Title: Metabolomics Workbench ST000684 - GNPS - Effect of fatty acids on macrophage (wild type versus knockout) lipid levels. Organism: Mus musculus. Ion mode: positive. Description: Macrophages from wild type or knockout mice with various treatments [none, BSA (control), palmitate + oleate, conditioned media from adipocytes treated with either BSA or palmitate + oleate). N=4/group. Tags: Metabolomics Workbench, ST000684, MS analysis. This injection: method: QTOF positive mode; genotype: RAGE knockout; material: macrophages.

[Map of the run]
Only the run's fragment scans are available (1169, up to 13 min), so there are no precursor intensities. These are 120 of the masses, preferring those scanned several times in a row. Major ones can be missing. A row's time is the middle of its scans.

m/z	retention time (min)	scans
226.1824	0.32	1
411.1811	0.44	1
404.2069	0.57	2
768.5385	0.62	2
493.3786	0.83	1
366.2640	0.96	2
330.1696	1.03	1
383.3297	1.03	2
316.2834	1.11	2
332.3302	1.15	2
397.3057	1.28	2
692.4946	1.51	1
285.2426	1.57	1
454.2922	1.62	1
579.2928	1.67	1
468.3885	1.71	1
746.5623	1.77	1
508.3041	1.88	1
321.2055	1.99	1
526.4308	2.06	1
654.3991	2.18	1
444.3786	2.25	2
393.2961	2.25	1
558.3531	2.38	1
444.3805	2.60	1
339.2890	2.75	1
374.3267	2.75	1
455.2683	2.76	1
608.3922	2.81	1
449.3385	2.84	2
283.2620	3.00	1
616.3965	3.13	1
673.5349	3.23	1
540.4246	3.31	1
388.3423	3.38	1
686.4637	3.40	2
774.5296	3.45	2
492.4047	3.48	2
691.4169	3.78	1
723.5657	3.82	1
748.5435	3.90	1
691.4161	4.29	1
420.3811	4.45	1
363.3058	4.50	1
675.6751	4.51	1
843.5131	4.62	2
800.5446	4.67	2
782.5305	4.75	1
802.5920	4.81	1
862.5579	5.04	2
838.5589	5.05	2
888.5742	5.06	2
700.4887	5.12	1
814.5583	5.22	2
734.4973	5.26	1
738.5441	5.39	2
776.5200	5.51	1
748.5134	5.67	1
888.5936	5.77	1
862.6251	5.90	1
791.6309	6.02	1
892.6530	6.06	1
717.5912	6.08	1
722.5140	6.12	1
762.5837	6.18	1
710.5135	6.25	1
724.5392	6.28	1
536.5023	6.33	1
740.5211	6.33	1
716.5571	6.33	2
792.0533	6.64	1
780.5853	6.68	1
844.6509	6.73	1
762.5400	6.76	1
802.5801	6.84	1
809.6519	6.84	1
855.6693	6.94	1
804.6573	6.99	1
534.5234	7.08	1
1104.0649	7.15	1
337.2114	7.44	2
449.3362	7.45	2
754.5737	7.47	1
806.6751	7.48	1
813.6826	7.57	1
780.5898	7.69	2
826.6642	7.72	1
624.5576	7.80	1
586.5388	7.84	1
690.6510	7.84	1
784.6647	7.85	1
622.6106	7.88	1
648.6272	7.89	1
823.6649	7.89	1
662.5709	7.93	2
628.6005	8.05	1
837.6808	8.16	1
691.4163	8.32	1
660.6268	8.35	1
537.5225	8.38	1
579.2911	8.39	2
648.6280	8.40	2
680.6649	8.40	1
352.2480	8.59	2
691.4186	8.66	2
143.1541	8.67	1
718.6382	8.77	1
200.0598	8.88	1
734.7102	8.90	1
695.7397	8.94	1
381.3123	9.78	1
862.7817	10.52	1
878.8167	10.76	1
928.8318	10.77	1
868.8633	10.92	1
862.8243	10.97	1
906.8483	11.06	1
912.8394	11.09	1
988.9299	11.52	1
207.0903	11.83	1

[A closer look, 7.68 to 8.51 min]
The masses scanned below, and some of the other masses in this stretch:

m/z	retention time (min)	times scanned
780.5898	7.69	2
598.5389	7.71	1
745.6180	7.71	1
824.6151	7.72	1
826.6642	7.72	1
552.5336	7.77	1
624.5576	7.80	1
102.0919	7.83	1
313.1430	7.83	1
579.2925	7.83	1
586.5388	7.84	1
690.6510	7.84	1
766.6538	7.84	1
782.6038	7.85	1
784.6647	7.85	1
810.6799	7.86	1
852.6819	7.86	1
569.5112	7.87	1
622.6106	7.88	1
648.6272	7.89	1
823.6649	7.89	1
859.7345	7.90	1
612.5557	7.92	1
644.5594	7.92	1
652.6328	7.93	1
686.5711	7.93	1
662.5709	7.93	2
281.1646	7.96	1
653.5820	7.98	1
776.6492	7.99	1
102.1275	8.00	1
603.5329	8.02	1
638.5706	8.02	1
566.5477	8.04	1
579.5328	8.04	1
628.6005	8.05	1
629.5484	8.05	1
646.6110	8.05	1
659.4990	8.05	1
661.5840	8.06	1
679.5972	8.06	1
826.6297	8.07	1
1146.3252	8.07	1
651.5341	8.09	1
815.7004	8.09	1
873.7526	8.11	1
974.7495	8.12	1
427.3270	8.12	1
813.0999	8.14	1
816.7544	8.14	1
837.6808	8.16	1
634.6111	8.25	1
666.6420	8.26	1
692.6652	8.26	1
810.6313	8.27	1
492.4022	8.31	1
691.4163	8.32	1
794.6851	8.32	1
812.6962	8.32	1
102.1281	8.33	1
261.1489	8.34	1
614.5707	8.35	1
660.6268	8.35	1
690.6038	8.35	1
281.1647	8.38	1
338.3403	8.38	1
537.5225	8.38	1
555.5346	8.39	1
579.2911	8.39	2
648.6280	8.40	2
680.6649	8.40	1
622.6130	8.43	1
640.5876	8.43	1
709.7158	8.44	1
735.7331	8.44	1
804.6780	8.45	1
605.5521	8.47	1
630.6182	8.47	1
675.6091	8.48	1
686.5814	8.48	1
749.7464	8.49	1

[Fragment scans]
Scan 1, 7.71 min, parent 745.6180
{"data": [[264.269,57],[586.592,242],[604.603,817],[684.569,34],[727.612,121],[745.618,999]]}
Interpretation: C42H86N2O6P+; most likely C42H85N2O6P as [M+H]+. No structure assigned. (p = 0.99). Likely class: Organic phosphoric acids and derivatives.
Peak assignments: 264.269 C18H34N+; 586.592 C40H76NO+; 604.603 C40H78NO2+; 684.569 C40H79NO5P+ loss of C2H7NO; 727.612 C42H84N2O5P+ loss of H2O; 745.618 precursor

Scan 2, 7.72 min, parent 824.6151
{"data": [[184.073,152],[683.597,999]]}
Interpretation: The ion is C47H87NO8P+. (p = 0.99). Likely class: Glycerophospholipids.
Peak assignments: 184.073 C5H15NO4P+; 683.597 C45H79O4+

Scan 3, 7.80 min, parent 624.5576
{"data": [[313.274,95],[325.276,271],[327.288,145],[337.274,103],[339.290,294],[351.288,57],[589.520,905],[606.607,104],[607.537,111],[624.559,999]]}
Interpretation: The ion is C38H74NO5+. (p = 1.00). Likely class: Glycerolipids.
Peak assignments: 313.274 C19H37O3+; 325.276 C23H35N+•; 327.288 C20H39O3+; 337.274 C21H37O3+; 339.290 C21H39O3+; 351.288 C22H39O3+; 589.520 C38H69O4+ loss of H2O + NH3; 624.559 precursor

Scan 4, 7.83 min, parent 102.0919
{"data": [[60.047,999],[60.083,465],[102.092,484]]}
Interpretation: Best ion formula, uncertain: C5H12NO+.

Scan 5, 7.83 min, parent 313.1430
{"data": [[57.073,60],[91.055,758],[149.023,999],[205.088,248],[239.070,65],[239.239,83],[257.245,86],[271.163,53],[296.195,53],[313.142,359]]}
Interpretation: [M+H]+ of C19H20O4; probably Benzyl butyl phthalate, CCCCOC(=O)c1ccccc1C(=O)OCc1ccccc1 or a near isomer. (p = 0.87). Likely class: Benzene and substituted derivatives. This scan alone may not settle the call.
Peak assignments: 91.055 C7H7+; 149.023 C8H5O3+; 239.070 C15H11O3+ loss of C4H10O; 313.142 precursor

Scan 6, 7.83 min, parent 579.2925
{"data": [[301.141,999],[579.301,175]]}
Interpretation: Best ion formula, uncertain: C32H44NaO8+. (p = 0.82).
Peak assignments: 301.141 C16H22NaO4+

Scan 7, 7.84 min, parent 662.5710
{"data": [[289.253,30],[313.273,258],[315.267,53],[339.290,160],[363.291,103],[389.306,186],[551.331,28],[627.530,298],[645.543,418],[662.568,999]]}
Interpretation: The ion is C41H76NO5+. (p = 1.00). Likely class: Glycerolipids.
Peak assignments: 289.253 C20H33O+; 313.273 C19H37O3+; 315.267 C22H35O+; 339.290 C21H39O3+; 389.306 C25H41O3+; 627.530 C41H71O4+ loss of H2O + NH3; 645.543 C41H73O5+ loss of NH3; 662.568 precursor

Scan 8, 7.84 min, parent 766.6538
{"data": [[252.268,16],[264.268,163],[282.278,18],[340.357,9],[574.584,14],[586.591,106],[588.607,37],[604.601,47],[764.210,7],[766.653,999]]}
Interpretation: The ion is C46H88NO7+. (p = 0.96).
Peak assignments: 252.268 C17H34N+; 264.268 C18H34N+; 282.278 C18H36NO+; 340.357 C22H46NO+; 586.591 C40H76NO+; 588.607 C40H78NO+; 604.601 C40H78NO2+; 766.653 precursor

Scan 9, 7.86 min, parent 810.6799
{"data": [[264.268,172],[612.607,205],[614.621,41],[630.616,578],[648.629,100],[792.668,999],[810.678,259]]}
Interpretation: Tentatively the lipid HexCer 42:2;O2 (C48H91NO8, [M+H]+). (p = 0.55).
Peak assignments: 264.268 C18H34N+; 612.607 C42H78NO+; 614.621 C42H80NO+; 630.616 C42H80NO2+; 648.629 C42H82NO3+; 792.668 C48H90NO7+ loss of H2O; 810.678 precursor

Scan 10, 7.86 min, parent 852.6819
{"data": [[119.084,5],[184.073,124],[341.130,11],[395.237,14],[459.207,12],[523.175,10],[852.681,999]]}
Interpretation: Lipid: PC O-42:4 (C50H94NO7P, [M+H]+).
Peak assignments: 119.084 C9H11+; 184.073 C5H15NO4P+; 852.681 precursor

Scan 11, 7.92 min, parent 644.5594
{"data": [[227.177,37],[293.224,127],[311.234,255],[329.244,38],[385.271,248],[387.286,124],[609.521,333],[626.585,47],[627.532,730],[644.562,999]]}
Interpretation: Best ion formula, uncertain: C41H74NO4+.
Peak assignments: 293.224 C22H29+; 311.234 C22H31O+; 387.286 C25H39O3+; 609.521 C41H69O3+ loss of H2O + NH3; 627.532 C41H71O4+ loss of NH3; 644.562 precursor

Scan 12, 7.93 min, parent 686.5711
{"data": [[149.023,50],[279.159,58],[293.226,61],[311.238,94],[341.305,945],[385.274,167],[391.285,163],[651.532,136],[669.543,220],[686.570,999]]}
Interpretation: [M+NH4]+ of DG 18:0_22:6, C43H72O5 (rule-based lipid annotation).
Peak assignments: 149.023 C8H5O3+; 279.159 C16H23O4+; 293.226 C22H29+; 311.238 C22H31O+; 341.305 C21H41O3+; 385.274 C25H37O3+; 391.285 C24H39O4+; 651.532 C43H71O4+ loss of H2O + NH3; 669.543 C43H73O5+ loss of NH3; 686.570 precursor

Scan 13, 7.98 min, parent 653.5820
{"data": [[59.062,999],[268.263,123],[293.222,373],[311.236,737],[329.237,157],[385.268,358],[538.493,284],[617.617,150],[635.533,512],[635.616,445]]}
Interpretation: The ion is C39H77N2O5+. Another ion of the same compound would help confirm this.

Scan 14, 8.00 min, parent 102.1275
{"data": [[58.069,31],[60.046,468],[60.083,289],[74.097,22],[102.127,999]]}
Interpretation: Best ion formula, uncertain: C6H16N+.

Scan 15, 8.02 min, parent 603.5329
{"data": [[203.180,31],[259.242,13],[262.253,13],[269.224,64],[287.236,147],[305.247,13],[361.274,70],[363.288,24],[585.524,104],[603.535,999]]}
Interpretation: The ion is C39H71O4+. (p = 0.93). Likely class: Glycerolipids.
Peak assignments: 203.180 C15H23+; 259.242 C19H31+; 287.236 C20H31O+; 305.247 C20H33O2+; 361.274 C23H37O3+; 363.288 C23H39O3+; 585.524 C39H69O3+ loss of H2O; 603.535 precursor

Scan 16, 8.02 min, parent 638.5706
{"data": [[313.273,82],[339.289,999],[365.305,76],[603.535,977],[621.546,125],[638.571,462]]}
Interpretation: Level 3: DG 18:1_18:1 | C39H72O5 | [M+NH4]+.
Peak assignments: 313.273 C19H37O3+; 339.289 C21H39O3+; 365.305 C23H41O3+; 603.535 C39H71O4+ loss of H2O + NH3; 621.546 C39H73O5+ loss of NH3; 638.571 precursor

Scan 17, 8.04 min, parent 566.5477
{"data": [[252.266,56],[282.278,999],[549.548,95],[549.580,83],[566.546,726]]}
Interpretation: Best ion formula, uncertain: C36H72NO3+. This scan alone may not settle the call. (p = 0.71).
Peak assignments: 282.278 C18H36NO+; 566.546 precursor

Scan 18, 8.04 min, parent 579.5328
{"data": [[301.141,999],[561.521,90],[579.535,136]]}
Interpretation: Best ion formula, uncertain: C37H71O4+. Another ion of the same compound would help confirm this.

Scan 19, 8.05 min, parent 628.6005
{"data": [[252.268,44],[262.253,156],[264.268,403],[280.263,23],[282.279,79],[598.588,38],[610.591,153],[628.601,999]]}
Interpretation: The ion is C42H78NO2+. (p = 0.99). Likely class: Sphingolipids.
Peak assignments: 252.268 C17H34N+; 262.253 C18H32N+; 264.268 C18H34N+; 280.263 C18H34NO+; 282.279 C18H36NO+; 598.588 C41H76NO+ loss of CH2O; 610.591 C42H76NO+ loss of H2O

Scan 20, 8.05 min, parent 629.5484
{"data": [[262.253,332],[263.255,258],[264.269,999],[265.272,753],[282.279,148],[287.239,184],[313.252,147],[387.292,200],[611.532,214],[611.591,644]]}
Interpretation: Best ion formula, uncertain: C41H73O4+. Another ion of the same compound would help confirm this.

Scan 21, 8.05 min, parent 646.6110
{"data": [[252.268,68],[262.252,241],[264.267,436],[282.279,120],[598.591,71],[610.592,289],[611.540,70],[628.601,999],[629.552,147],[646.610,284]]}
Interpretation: ceramide; Cer 42:3;O2; C42H79NO3; [M+H]+.
Peak assignments: 252.268 C17H34N+; 262.252 C18H32N+; 264.267 C18H34N+; 282.279 C18H36NO+; 598.591 C41H76NO+ loss of CH4O2; 610.592 C42H76NO+ loss of 2 H2O; 628.601 C42H78NO2+ loss of H2O; 646.610 precursor

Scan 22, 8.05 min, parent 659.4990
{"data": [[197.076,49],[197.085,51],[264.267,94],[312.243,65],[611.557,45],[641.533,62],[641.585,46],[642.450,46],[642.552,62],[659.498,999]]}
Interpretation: Comes out with scan 16, and together they fit one molecule, C39H72O5, as [M+NH4]+ there and [M+K]+ here. So this ion is probably C39H72KO5+.

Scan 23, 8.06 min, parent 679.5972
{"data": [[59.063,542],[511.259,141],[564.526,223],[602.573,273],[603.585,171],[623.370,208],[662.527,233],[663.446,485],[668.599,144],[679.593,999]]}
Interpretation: The ion is C41H79N2O5+. Another ion of the same compound would help confirm this.

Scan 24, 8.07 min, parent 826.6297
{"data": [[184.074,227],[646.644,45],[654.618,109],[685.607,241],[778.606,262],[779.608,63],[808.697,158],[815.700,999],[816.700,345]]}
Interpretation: Best ion formula, uncertain: C47H89NO8P+.

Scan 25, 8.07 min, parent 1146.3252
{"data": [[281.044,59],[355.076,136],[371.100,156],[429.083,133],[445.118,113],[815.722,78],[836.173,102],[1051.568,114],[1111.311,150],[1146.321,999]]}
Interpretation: Reads as siloxane background ion. This scan alone may not settle the call. (p = 0.93)

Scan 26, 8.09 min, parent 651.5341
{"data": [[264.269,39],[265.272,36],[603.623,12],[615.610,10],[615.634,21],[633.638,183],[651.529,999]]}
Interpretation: Best ion formula, uncertain: C41H72NaO4+. Another ion of the same compound would help confirm this.

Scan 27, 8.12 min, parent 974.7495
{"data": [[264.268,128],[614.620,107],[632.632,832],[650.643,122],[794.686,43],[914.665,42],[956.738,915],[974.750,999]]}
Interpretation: Tentatively the lipid Hex2Cer 42:1;O2 (C54H103NO13, [M+H]+). (p = 0.53).
Peak assignments: 264.268 C18H34N+; 614.620 C42H80NO+; 632.632 C42H82NO2+; 650.643 C42H84NO3+; 794.686 C48H92NO7+; 956.738 C54H102NO12+ loss of H2O; 974.750 precursor

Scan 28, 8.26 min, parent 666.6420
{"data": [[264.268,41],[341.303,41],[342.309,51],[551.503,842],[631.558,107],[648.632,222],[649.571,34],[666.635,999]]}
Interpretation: Best ion formula, uncertain: C42H84NO4+. (p = 0.54).
Peak assignments: 264.268 C18H34N+; 341.303 C21H41O3+; 551.503 C35H67O4+; 666.635 precursor

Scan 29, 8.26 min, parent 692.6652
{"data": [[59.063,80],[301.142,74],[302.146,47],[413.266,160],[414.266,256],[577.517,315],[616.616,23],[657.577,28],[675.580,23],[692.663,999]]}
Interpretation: Best ion formula, uncertain: C43H86N3O3+. Another ion of the same compound would help confirm this.

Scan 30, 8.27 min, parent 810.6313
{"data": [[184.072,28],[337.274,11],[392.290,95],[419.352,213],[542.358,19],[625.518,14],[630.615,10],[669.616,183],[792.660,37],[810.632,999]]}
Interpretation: Best ion formula, uncertain: C47H89NO7P+. (p = 0.75). Likely class: Glycerophospholipids.
Peak assignments: 184.072 C5H15NO4P+; 337.274 C21H37O3+; 392.290 C20H43NO4P+; 419.352 C27H47O3+; 542.358 C29H53NO6P+; 630.615 C42H80NO2+; 669.616 C45H81O3+; 810.632 precursor

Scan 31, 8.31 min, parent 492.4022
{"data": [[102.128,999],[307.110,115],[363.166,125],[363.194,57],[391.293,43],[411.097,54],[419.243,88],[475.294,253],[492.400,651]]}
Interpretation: By mass alone: 102.128 C6H16N+. Candidate ion formulas, none certain: C30H54NO4+, score 0.18.

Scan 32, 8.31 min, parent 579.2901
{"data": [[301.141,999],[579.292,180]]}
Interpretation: Best ion formula, uncertain: C32H44NaO8+. This scan alone may not settle the call. (p = 0.79)

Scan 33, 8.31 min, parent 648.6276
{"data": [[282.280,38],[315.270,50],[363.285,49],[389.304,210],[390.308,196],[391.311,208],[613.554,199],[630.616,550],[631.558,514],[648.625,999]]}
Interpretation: C42H82NO3+; most likely C42H81NO3 as [M+H]+. No structure assigned.

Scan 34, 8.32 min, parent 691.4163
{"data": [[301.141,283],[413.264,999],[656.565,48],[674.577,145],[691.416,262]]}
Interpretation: C40H60NaO8+; most likely C40H60O8 as [M+Na]+. No structure assigned. (p = 0.73).
Peak assignments: 301.141 C16H22NaO4+; 413.264 C24H38NaO4+; 691.416 precursor
Structure candidates for C40H60O8 [M+Na]+, most likely first: 0.18 CCC(C)C(=O)c1c(O)c(CC=C(C)C)c(O)c(C(CCCCC(C)C)c2c(O)c(CC=C(C)C)c(O)c(C(O)C(C)CC)c2O)c1O (in silico); 0.82 something else

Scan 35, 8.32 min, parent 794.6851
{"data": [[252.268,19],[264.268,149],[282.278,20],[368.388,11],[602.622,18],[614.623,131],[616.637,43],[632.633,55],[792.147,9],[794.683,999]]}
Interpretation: C48H92NO7+; most likely C48H93NO8 as [M+H-H2O]+. No structure assigned. (p = 0.99). Likely class: Sphingolipids.
Peak assignments: 252.268 C17H34N+; 264.268 C18H34N+; 282.278 C18H36NO+; 368.388 C24H50NO+; 602.622 C41H80NO+; 614.623 C42H80NO+; 616.637 C42H82NO+; 632.633 C42H82NO2+; 794.683 precursor

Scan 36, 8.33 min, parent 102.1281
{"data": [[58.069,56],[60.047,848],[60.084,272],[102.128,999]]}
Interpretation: Best ion formula, uncertain: C6H16N+.

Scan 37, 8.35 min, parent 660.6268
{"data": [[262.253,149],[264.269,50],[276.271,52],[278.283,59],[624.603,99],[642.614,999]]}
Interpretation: C43H82NO3+; most likely C43H81NO3 as [M+H]+. No structure assigned. (p = 0.96). Likely class: Sphingolipids.
Peak assignments: 262.253 C18H32N+; 264.269 C18H34N+; 278.283 C19H36N+; 624.603 C43H78NO+ loss of 2 H2O; 642.614 C43H80NO2+ loss of H2O

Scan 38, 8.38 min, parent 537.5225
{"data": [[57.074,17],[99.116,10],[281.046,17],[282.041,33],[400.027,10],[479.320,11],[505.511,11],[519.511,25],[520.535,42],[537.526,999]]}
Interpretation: The ion is C35H69O3+. Another ion of the same compound would help confirm this.

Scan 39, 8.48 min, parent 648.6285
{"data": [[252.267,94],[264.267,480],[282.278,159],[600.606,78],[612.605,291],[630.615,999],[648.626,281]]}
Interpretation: The fragments point to ceramide: Cer 18:1;O2/24:1, C42H81NO3, [M+H]+. Double-bond positions are not determined.
Peak assignments: 252.267 C17H34N+; 264.267 C18H34N+; 282.278 C18H36NO+; 600.606 C41H78NO+ loss of CH4O2; 612.605 C42H78NO+ loss of 2 H2O; 630.615 C42H80NO2+ loss of H2O; 648.626 precursor

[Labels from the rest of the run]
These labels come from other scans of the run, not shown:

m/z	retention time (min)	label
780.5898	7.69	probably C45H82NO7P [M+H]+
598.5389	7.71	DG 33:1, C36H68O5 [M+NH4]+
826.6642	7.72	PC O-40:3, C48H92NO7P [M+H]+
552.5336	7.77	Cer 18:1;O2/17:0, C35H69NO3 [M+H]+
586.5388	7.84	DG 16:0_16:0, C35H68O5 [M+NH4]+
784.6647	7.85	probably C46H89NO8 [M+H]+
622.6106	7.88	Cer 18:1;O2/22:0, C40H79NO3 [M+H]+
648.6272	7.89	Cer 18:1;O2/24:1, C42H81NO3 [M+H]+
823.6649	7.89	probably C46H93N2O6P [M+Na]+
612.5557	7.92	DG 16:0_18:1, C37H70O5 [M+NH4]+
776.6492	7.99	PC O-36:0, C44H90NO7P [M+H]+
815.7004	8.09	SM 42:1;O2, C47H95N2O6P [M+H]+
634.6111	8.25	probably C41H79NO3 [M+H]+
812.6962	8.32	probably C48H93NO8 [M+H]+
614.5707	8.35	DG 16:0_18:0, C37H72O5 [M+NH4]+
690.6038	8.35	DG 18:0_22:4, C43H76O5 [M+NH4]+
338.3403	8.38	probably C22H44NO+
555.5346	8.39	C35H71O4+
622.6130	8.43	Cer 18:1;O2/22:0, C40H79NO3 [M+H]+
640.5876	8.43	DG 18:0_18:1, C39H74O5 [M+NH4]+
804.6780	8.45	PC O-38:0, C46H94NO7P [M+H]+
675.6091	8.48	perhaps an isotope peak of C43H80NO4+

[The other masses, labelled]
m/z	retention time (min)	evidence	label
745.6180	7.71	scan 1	probably C42H85N2O6P [M+H]+
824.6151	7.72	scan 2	C47H87NO8P+
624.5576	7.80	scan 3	C38H74NO5+
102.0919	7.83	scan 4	tentatively C5H12NO+
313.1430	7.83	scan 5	likely Benzyl butyl phthalate or an isomer, C19H20O4 [M+H]+, usually a lab contaminant
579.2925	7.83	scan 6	tentatively C32H44NaO8+
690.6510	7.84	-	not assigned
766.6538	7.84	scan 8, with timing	probably [M+H-H2O]+ of the molecule that gives 784.6647 (C46H89NO8)
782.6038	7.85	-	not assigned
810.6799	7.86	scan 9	tentatively HexCer 42:2;O2, C48H91NO8 [M+H]+
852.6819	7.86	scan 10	PC O-42:4, C50H94NO7P [M+H]+
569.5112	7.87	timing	probably [M+H]+ of the molecule that gives 586.5388 (DG 16:0_16:0)
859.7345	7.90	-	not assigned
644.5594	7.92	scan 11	tentatively C41H74NO4+
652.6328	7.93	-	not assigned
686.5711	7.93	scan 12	DG 18:0_22:6, C43H72O5 [M+NH4]+
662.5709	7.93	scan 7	C41H76NO5+
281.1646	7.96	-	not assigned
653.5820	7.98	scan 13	probably C39H77N2O5+
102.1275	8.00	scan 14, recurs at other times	tentatively C6H16N+ (perhaps background, or a peak's tail)
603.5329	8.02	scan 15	C39H71O4+
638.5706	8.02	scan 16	DG 18:1_18:1, C39H72O5 [M+NH4]+
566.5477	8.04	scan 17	tentatively C36H72NO3+
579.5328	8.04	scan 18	tentatively C37H71O4+
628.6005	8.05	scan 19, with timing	probably [M+H-H2O]+ of the molecule that gives 646.6110 (Cer 42:3;O2)
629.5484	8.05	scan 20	tentatively C41H73O4+
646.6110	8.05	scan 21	Cer 42:3;O2, C42H79NO3 [M+H]+
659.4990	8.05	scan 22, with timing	probably [M+K]+ of the molecule that gives 638.5706 (DG 18:1_18:1)
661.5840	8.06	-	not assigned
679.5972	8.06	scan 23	probably C41H79N2O5+
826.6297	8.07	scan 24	tentatively C47H89NO8P+
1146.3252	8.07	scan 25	probably a siloxane background ion
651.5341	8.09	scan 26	tentatively C41H72NaO4+
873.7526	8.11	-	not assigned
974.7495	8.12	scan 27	tentatively Hex2Cer 42:1;O2, C54H103NO13 [M+H]+
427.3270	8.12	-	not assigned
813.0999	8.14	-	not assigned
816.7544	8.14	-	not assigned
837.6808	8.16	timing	probably [M+Na]+ of the molecule that gives 815.7004 (SM 42:1;O2)
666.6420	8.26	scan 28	tentatively C42H84NO4+
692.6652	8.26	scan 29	tentatively C43H86N3O3+
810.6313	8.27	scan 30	tentatively C47H89NO7P+
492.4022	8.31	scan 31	not assigned
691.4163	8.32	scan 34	probably C40H60O8 [M+Na]+
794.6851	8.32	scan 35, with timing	probably [M+H-H2O]+ of the molecule that gives 812.6962 (C48H93NO8)
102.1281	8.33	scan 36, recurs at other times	tentatively C6H16N+ (perhaps background, or a peak's tail)
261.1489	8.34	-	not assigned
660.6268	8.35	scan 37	probably C43H81NO3 [M+H]+
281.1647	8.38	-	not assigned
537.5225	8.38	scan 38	probably C35H69O3+
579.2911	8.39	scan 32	tentatively C32H44NaO8+
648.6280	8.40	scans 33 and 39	Cer 18:1;O2/24:1, C42H81NO3 [M+H]+
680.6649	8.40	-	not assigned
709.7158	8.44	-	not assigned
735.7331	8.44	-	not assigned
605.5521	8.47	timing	probably [M+H-H2O]+ of the molecule that gives 640.5876 (DG 18:0_18:1)
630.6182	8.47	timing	probably [M+H-H2O]+ of the molecule that gives 648.6280 (Cer 18:1;O2/24:1)
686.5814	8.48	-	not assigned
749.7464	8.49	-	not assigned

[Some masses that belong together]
- At 7.84 min, 2 masses probably come from one molecule, DG 16:0_16:0 (C35H68O5): 586.5388 [M+NH4]+ and 569.5112 [M+H]+.
- At 7.85 min, 2 masses probably come from one molecule, C46H89NO8: 784.6647 [M+H]+ and 766.6538 [M+H-H2O]+.
- At 8.02 min, 2 masses probably come from one molecule, DG 18:1_18:1 (C39H72O5): 638.5706 [M+NH4]+ and 659.4990 [M+K]+.
- At 8.05 min, 2 masses probably come from one molecule, Cer 42:3;O2 (C42H79NO3): 646.6110 [M+H]+ and 628.6005 [M+H-H2O]+.
- At 8.09 min, 2 masses probably come from one molecule, SM 42:1;O2 (C47H95N2O6P): 815.7004 [M+H]+ and 837.6808 [M+Na]+.
- At 8.32 min, 2 masses probably come from one molecule, C48H93NO8: 812.6962 [M+H]+ and 794.6851 [M+H-H2O]+.
- At 8.40 min, 2 masses probably come from one molecule, Cer 18:1;O2/24:1 (C42H81NO3): 648.6280 [M+H]+ and 630.6182 [M+H-H2O]+.
- At 8.43 min, 2 masses probably come from one molecule, DG 18:0_18:1 (C39H74O5): 640.5876 [M+NH4]+ and 605.5521 [M+H-H2O]+.